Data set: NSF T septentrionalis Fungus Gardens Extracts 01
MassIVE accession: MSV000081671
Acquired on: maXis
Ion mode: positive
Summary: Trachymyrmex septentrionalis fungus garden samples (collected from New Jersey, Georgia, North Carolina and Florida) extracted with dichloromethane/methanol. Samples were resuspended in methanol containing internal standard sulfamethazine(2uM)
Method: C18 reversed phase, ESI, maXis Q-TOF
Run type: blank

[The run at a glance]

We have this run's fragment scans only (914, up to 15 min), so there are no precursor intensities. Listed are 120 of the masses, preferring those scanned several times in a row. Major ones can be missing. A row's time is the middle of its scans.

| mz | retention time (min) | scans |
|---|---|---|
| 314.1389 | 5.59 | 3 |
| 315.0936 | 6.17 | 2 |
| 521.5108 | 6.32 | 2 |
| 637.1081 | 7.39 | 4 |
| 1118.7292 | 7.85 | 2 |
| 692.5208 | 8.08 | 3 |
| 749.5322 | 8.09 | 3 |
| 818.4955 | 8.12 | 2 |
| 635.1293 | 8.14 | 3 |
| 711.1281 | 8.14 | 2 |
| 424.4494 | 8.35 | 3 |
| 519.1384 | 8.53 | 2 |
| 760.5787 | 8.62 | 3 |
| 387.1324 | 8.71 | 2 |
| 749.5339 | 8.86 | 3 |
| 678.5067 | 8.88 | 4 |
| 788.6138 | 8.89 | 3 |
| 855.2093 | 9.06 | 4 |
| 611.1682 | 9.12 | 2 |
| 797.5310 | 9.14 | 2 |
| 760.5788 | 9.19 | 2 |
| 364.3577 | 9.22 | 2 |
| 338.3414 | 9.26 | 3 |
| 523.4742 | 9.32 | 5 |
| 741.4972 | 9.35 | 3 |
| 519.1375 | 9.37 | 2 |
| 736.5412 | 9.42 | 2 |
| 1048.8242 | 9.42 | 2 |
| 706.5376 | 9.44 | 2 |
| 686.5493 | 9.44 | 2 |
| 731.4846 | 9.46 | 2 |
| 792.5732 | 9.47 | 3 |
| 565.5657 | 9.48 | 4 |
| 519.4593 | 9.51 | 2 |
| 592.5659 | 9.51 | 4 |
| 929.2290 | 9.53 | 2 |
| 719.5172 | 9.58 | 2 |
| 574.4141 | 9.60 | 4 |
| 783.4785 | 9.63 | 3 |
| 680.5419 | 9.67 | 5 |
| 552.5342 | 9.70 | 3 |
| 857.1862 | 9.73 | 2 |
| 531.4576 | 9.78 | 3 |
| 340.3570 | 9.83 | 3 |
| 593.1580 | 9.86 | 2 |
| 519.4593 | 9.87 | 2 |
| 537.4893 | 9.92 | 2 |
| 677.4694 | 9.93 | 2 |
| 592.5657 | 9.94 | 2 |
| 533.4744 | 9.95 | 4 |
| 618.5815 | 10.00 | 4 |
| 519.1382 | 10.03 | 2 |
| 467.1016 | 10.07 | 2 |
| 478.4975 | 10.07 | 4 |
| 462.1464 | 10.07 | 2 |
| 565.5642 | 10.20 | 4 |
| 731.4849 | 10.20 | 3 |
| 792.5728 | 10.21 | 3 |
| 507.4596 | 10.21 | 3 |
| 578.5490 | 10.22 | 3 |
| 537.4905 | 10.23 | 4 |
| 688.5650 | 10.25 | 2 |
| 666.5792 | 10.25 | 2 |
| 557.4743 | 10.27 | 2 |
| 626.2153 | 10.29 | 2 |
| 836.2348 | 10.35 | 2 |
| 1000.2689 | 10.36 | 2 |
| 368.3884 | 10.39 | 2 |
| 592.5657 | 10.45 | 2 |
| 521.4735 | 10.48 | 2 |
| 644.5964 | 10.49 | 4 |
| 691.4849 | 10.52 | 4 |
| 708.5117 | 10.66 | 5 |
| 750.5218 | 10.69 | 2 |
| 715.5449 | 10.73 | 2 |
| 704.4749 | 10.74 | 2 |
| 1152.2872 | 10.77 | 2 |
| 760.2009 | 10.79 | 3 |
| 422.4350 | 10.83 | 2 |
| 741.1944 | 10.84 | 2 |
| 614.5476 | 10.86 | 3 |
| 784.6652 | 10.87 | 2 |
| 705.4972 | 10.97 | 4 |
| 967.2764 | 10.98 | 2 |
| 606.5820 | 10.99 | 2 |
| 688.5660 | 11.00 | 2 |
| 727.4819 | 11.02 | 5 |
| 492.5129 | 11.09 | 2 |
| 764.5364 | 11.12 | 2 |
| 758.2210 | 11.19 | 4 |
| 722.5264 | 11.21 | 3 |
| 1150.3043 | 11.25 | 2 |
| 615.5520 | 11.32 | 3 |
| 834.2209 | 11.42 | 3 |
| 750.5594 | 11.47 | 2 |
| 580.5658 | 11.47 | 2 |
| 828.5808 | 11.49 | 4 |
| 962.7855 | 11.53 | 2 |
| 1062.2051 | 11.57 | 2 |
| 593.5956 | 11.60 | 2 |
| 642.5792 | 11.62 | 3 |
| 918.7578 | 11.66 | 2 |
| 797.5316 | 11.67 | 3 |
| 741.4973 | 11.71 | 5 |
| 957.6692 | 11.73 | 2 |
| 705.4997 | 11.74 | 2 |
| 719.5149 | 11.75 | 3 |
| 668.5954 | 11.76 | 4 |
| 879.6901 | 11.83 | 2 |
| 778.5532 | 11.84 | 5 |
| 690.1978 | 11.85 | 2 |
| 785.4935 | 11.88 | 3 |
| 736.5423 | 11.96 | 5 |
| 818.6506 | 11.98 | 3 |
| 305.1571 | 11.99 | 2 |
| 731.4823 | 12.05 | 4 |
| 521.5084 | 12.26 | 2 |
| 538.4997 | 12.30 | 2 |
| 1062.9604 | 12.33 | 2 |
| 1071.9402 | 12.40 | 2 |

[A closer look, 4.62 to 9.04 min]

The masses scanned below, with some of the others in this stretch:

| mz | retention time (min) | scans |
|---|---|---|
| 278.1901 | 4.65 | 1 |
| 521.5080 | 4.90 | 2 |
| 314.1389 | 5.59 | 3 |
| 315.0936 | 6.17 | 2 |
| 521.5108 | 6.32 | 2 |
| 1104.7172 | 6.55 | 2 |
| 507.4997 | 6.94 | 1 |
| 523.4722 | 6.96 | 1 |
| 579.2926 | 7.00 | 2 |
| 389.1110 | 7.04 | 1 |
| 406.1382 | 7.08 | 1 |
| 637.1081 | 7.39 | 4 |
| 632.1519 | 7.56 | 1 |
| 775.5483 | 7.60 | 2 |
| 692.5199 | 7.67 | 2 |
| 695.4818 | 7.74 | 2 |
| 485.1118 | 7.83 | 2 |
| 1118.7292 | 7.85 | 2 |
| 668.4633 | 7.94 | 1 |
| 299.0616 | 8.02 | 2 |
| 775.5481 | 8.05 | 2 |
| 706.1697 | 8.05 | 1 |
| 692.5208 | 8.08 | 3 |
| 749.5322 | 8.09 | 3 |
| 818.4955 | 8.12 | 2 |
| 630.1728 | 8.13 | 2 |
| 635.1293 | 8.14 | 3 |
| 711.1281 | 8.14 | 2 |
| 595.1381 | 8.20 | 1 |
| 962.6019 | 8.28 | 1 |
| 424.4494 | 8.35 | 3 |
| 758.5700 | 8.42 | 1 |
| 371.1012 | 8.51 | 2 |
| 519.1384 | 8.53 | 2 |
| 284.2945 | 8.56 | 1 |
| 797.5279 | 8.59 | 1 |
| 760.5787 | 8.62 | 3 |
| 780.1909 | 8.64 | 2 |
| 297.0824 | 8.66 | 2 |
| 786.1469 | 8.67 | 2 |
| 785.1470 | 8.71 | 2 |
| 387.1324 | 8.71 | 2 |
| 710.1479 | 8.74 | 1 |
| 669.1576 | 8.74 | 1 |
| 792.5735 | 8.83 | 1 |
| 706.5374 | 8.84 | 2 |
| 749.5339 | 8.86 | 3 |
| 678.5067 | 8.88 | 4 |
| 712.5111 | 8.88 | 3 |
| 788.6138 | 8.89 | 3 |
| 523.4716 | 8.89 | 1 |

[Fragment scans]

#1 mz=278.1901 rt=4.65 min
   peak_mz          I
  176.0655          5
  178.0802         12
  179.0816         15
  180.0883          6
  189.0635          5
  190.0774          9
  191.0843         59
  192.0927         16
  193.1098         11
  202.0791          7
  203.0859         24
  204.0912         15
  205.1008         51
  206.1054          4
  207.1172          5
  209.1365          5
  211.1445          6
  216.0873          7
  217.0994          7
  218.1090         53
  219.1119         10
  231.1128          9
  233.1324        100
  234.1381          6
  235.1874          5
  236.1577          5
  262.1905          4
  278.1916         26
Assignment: Ion formula C20H24N+; adduct and structure open. (p = 1.00).
Annotated peaks:
  278.1916 C20H24N+ (precursor)
  233.1324 C18H17+ (loss of C2H7N)
  218.1090 C17H14+•
  207.1172 C16H15+ (loss of C4H9N)
  205.1008 C16H13+ (loss of C4H11N)
  192.0927 C15H12+•

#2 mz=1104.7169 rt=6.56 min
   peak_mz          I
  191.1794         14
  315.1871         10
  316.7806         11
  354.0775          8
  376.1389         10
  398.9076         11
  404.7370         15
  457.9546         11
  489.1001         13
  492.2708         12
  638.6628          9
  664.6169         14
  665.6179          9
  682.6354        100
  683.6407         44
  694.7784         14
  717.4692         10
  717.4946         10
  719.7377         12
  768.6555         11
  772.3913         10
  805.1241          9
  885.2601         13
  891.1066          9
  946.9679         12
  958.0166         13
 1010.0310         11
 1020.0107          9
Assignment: Tentative composition C54H107NO19P+. (p = 0.57).
Annotated peaks:
  717.4946 C38H72NO9P+•
  682.6354 C42H84NO5+
  492.2708 C23H43NO8P+
  376.1389 C19H22NO7+
  354.0775 C22H12NO4+
  191.1794 C14H23+
Ranked candidates for C54H106NO19P [M+H]+:
  MIPC-D (C24), CCCCCCCCCCCCCCCCCCCCCC(O)C(O)C(=O)NC(COP(=O)(O)OC1C(O)C(O)C(O)C(O)C1OC1OC(CO)C(O)C(O)C1O)C(O)C(O)CCCCCCCCCCCCCC (0.29)
  something else (0.71)

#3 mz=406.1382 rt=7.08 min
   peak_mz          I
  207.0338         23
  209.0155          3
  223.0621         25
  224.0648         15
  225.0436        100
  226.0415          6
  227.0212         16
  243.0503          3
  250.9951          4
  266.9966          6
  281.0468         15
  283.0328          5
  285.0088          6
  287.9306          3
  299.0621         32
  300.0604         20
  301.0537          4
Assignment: Likely siloxane background ion. (p = 0.95)

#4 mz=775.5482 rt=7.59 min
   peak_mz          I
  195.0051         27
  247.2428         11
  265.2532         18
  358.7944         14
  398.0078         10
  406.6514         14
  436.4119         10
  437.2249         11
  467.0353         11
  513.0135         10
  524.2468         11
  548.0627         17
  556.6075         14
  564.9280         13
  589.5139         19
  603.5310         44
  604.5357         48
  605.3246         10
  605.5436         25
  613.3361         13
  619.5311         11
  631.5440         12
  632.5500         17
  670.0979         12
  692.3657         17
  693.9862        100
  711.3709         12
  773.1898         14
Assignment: Tentative composition C42H80O10P+. Much of the strong signal is not assigned to this ion.

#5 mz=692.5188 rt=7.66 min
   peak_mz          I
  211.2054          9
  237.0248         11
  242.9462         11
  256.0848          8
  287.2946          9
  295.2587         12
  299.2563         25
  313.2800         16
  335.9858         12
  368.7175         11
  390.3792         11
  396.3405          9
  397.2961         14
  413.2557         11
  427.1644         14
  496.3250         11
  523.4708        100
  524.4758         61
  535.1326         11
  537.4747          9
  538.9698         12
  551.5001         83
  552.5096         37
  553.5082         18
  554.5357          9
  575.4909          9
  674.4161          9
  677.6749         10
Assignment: Fragments are those of a phosphatidylethanolamine. Mass fits PE 32:0, C37H74NO8P, as [M+H]+.
Annotated peaks:
  523.4708 C33H63O4+ (loss of C4H12NO4P)
  397.2961 C23H41O5+
  287.2946 C18H39O2+
  211.2054 C14H27O+

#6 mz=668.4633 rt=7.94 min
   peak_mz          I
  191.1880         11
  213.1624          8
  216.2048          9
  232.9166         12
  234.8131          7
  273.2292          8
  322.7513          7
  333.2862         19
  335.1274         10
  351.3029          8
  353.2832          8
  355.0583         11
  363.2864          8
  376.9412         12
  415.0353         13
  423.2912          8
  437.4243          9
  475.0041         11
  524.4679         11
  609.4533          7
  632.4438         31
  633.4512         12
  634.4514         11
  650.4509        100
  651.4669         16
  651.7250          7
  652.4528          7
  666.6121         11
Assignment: Mass differences fit H2O to 650.4509, 2 H2O to 632.4438.

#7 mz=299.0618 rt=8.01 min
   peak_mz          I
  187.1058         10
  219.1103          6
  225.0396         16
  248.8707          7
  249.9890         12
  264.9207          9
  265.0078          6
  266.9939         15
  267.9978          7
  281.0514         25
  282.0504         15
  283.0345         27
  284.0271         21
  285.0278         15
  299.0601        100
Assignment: Likely metal adduct ion. This scan alone may not settle the call. (p = 0.73)

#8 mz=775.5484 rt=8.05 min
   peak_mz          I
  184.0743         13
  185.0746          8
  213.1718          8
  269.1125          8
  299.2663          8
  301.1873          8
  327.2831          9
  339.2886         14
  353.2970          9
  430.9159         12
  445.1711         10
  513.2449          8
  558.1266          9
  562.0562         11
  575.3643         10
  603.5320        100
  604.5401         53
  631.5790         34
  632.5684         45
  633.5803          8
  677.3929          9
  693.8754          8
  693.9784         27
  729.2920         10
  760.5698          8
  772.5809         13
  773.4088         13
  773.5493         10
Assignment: Ion C42H80O10P+, likely [M+H]+ of C42H79O10P; structure open.

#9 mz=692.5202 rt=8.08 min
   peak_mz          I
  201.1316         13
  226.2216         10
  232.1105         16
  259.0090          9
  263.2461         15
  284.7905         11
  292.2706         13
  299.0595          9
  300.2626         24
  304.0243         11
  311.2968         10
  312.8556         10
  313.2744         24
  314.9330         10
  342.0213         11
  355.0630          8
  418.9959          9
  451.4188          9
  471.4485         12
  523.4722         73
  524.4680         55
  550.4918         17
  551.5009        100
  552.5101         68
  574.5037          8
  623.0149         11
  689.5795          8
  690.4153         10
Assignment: Lipid: PE 32:0 (C37H74NO8P, [M+H]+).
Annotated peaks:
  551.5009 C35H67O4+ (loss of C2H8NO4P)
  524.4680 C32H62NO4+ (loss of C5H13O4P)
  523.4722 C33H63O4+ (loss of C4H12NO4P)
  313.2744 C19H37O3+
  232.1105 C10H19NO3P+

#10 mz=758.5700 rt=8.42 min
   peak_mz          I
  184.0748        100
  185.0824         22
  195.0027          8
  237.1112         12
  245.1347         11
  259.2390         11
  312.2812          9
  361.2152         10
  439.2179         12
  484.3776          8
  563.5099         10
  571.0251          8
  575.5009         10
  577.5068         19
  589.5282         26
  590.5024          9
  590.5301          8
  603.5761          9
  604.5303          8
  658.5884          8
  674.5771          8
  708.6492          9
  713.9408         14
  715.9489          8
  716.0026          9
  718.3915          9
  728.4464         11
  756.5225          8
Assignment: Ion C42H81NO8P+, likely [M+H]+ of C42H80NO8P; structure open. (p = 0.92). Class: Glycerophospholipids.
Annotated peaks:
  658.5884 C39H81NO4P+ (loss of C3O4)
  604.5303 C38H70NO4+ (loss of C4H11O4P)
  577.5068 C36H67NO4+•
  575.5009 C37H67O4+ (loss of C5H14NO4P)
  484.3776 C24H55NO6P+
  237.1112 C13H17O4+
  185.0824 C12H11NO+•
  184.0748 C12H10NO+

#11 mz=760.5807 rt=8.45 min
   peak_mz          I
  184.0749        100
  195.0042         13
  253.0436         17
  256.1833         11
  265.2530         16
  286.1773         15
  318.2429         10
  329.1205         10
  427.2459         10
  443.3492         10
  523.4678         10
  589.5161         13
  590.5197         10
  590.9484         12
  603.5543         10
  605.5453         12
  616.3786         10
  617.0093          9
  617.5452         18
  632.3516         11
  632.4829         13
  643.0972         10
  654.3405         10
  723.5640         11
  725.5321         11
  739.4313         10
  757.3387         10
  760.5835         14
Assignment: A weak lead: PC 34:1, C42H82NO8P, [M+H]+. This scan alone may not settle the call. (p = 0.65).
Annotated peaks:
  760.5835 C42H83NO8P+ (precursor)
  589.5161 C38H69O4+
  427.2459 C19H40O8P+
  318.2429 C20H32NO2+
  286.1773 C11H29NO5P+
  265.2530 C18H33O+
  195.0042 C5H8O6P+
  184.0749 C12H10NO+

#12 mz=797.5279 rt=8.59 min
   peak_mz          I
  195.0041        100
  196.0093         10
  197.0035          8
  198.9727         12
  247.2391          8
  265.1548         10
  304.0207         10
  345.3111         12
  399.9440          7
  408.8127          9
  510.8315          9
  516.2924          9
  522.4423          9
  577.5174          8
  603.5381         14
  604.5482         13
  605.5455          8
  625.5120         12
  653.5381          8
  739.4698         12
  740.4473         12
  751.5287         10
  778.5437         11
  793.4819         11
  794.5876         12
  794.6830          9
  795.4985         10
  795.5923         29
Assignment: Tentative composition C42H79NaO10P+.

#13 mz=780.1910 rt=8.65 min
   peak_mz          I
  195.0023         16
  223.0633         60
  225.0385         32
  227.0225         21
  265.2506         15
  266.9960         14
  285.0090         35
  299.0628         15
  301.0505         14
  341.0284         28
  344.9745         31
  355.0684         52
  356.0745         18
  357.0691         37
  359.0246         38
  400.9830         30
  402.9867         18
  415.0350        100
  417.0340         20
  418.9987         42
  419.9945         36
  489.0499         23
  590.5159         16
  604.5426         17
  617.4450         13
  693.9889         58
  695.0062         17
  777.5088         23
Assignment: Likely siloxane background ion. This scan alone may not settle the call. (p = 0.93)

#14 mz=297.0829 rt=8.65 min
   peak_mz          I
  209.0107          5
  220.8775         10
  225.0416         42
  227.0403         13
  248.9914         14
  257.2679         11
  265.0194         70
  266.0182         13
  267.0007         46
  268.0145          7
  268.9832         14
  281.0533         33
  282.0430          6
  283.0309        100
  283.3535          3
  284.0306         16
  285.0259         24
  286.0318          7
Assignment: Likely siloxane background ion. This scan alone may not settle the call. (p = 0.93)

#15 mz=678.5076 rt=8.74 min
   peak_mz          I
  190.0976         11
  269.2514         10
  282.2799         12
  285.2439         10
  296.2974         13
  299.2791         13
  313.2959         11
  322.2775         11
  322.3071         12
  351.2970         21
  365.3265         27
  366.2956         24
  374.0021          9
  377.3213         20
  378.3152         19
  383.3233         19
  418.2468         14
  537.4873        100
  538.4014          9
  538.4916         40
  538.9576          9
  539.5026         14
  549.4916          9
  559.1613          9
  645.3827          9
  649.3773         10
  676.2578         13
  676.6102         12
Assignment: Level 3: PE 31:0 | C36H72NO8P | [M+H]+.
Annotated peaks:
  539.5026 C34H67O4+ (loss of C2H6NO4P)
  537.4873 C34H65O4+ (loss of C2H8NO4P)
  282.2799 C18H36NO+

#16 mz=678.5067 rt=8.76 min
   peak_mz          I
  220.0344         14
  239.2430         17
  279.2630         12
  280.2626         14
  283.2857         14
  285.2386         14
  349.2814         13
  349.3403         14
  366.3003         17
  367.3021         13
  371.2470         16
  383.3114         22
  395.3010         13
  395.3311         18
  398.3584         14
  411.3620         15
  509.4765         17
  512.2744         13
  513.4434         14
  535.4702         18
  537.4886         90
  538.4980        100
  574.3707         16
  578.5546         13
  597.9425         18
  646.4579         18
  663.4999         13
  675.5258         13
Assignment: [M+H]+ of PE 31:0, C36H72NO8P (rule-based lipid annotation). Only the total of carbons and double bonds is known.
Annotated peaks:
  537.4886 C34H65O4+ (loss of C2H8NO4P)
  535.4702 C34H63O4+
  513.4434 C31H62O3P+ (loss of C5H11NO5)
  366.3003 C22H40NO3+
  280.2626 C18H34NO+

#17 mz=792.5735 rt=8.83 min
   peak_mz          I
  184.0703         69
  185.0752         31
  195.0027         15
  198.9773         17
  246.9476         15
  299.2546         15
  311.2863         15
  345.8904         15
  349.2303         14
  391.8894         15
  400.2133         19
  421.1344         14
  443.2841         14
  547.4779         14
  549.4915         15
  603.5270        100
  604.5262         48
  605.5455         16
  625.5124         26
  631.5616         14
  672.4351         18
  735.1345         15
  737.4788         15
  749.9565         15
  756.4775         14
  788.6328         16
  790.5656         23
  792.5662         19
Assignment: Tentative composition C42H83NO10P+.

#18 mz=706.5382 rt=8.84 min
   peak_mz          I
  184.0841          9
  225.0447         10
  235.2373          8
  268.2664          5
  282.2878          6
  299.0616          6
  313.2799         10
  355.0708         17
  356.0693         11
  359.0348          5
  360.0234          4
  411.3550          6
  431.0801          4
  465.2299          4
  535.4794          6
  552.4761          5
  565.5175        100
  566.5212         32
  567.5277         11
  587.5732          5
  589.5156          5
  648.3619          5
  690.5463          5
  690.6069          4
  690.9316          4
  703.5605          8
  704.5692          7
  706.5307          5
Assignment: PE 33:0, C38H76NO8P, [M+H]+; phosphatidylethanolamine by its class-specific fragments.
Annotated peaks:
  706.5307 C38H77NO8P+ (precursor)
  565.5175 C36H69O4+ (loss of C2H8NO4P)

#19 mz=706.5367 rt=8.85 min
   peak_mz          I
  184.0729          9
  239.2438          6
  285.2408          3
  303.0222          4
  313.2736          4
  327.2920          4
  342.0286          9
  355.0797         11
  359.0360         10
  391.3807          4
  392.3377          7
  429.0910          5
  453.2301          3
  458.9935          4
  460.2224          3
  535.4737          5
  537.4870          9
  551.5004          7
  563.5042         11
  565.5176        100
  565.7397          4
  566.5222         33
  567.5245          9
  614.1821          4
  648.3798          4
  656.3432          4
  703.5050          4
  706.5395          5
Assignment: Tentative composition C38H77NO8P+. (p = 0.88).
Annotated peaks:
  706.5395 C38H77NO8P+ (precursor)
  565.5176 C36H69O4+ (loss of C2H8NO4P)
  563.5042 C36H67O4+
  551.5004 C35H67O4+ (loss of C3H10NO4P)
  537.4870 C34H65O4+ (loss of C4H12NO4P)
  392.3377 C21H46NO5+
  184.0729 C5H15NO4P+

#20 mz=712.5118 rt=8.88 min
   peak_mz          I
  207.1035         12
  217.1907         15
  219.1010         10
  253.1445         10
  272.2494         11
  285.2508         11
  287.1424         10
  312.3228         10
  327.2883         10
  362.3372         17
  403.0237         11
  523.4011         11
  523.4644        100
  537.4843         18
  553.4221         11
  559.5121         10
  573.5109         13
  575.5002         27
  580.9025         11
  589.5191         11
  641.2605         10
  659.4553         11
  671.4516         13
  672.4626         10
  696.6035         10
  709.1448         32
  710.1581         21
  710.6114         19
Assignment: Ion C36H75NO10P+, likely [M+NH4]+ of C36H71O10P; structure open.

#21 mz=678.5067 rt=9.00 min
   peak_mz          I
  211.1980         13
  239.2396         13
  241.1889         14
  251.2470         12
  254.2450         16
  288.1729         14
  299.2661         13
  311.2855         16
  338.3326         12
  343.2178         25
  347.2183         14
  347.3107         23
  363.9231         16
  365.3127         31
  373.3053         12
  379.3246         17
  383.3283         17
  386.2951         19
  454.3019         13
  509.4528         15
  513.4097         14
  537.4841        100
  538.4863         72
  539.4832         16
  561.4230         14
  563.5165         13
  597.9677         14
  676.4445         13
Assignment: phosphatidylethanolamine; PE 31:0; C36H72NO8P; [M+H]+. Only the total of carbons and double bonds is known.
Annotated peaks:
  563.5165 C33H72O4P+ (loss of C3HNO4)
  288.1729 C14H27NO3P+

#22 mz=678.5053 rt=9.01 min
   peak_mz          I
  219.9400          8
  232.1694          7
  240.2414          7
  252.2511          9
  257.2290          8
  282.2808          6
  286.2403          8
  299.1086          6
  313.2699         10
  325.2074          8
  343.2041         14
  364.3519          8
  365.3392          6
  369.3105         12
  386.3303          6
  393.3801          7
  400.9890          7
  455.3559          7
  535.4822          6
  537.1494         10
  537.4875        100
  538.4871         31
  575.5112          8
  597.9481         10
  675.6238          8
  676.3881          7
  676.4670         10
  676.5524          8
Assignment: Lipid: PE 31:0 (C36H72NO8P, [M+H]+).
Annotated peaks:
  537.4875 C34H65O4+ (loss of C2H8NO4P)
  535.4822 C31H68O4P+ (loss of C5H5NO4)
  232.1694 C15H22NO+

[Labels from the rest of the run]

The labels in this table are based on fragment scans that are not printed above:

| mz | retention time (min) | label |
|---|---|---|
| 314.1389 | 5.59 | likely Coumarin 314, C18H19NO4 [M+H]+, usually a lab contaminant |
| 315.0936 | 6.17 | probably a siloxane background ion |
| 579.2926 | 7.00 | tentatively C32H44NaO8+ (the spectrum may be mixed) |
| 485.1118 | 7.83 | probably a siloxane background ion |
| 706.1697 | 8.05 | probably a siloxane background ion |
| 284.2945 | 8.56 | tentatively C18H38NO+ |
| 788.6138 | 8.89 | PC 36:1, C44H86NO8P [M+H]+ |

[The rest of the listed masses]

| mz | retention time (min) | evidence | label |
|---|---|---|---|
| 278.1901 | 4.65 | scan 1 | C20H24N+ |
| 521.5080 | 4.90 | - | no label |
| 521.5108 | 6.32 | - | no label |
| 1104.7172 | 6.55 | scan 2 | tentatively C54H107NO19P+ |
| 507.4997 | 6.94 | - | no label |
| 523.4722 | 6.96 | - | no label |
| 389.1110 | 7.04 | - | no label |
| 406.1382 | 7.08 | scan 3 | probably a siloxane background ion |
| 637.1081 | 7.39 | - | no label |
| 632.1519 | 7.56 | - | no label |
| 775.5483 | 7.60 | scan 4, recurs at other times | tentatively C42H80O10P+ (the spectrum may be mixed) (perhaps background, or a peak's tail) |
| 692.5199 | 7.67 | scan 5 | PE 32:0, C37H74NO8P [M+H]+ |
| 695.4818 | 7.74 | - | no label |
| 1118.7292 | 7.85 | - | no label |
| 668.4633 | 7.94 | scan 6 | no label |
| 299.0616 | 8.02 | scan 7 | probably a metal adduct ion |
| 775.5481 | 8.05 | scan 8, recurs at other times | probably C42H79O10P [M+H]+ (perhaps background, or a peak's tail) |
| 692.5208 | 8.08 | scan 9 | PE 32:0, C37H74NO8P [M+H]+ |
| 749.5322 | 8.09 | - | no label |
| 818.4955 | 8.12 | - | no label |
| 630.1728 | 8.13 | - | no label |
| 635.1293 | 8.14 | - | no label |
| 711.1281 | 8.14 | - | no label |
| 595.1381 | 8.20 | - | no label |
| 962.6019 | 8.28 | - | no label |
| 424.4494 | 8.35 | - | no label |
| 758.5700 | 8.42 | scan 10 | probably C42H80NO8P [M+H]+ |
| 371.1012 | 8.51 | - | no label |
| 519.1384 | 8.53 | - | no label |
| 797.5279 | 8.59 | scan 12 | tentatively C42H79NaO10P+ |
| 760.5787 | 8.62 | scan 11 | tentatively PC 34:1, C42H82NO8P [M+H]+ |
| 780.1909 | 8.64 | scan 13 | probably a siloxane background ion |
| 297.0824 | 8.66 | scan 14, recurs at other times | probably a siloxane background ion (perhaps background, or a peak's tail) |
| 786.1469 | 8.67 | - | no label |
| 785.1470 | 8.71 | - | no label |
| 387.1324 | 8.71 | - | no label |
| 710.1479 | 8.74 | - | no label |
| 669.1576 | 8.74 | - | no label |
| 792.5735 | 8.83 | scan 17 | tentatively C42H83NO10P+ |
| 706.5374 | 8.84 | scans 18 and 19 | PE 33:0, C38H76NO8P [M+H]+ |
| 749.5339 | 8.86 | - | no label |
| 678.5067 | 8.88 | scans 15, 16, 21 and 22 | PE 31:0, C36H72NO8P [M+H]+ |
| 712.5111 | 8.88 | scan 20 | probably C36H71O10P [M+NH4]+ |
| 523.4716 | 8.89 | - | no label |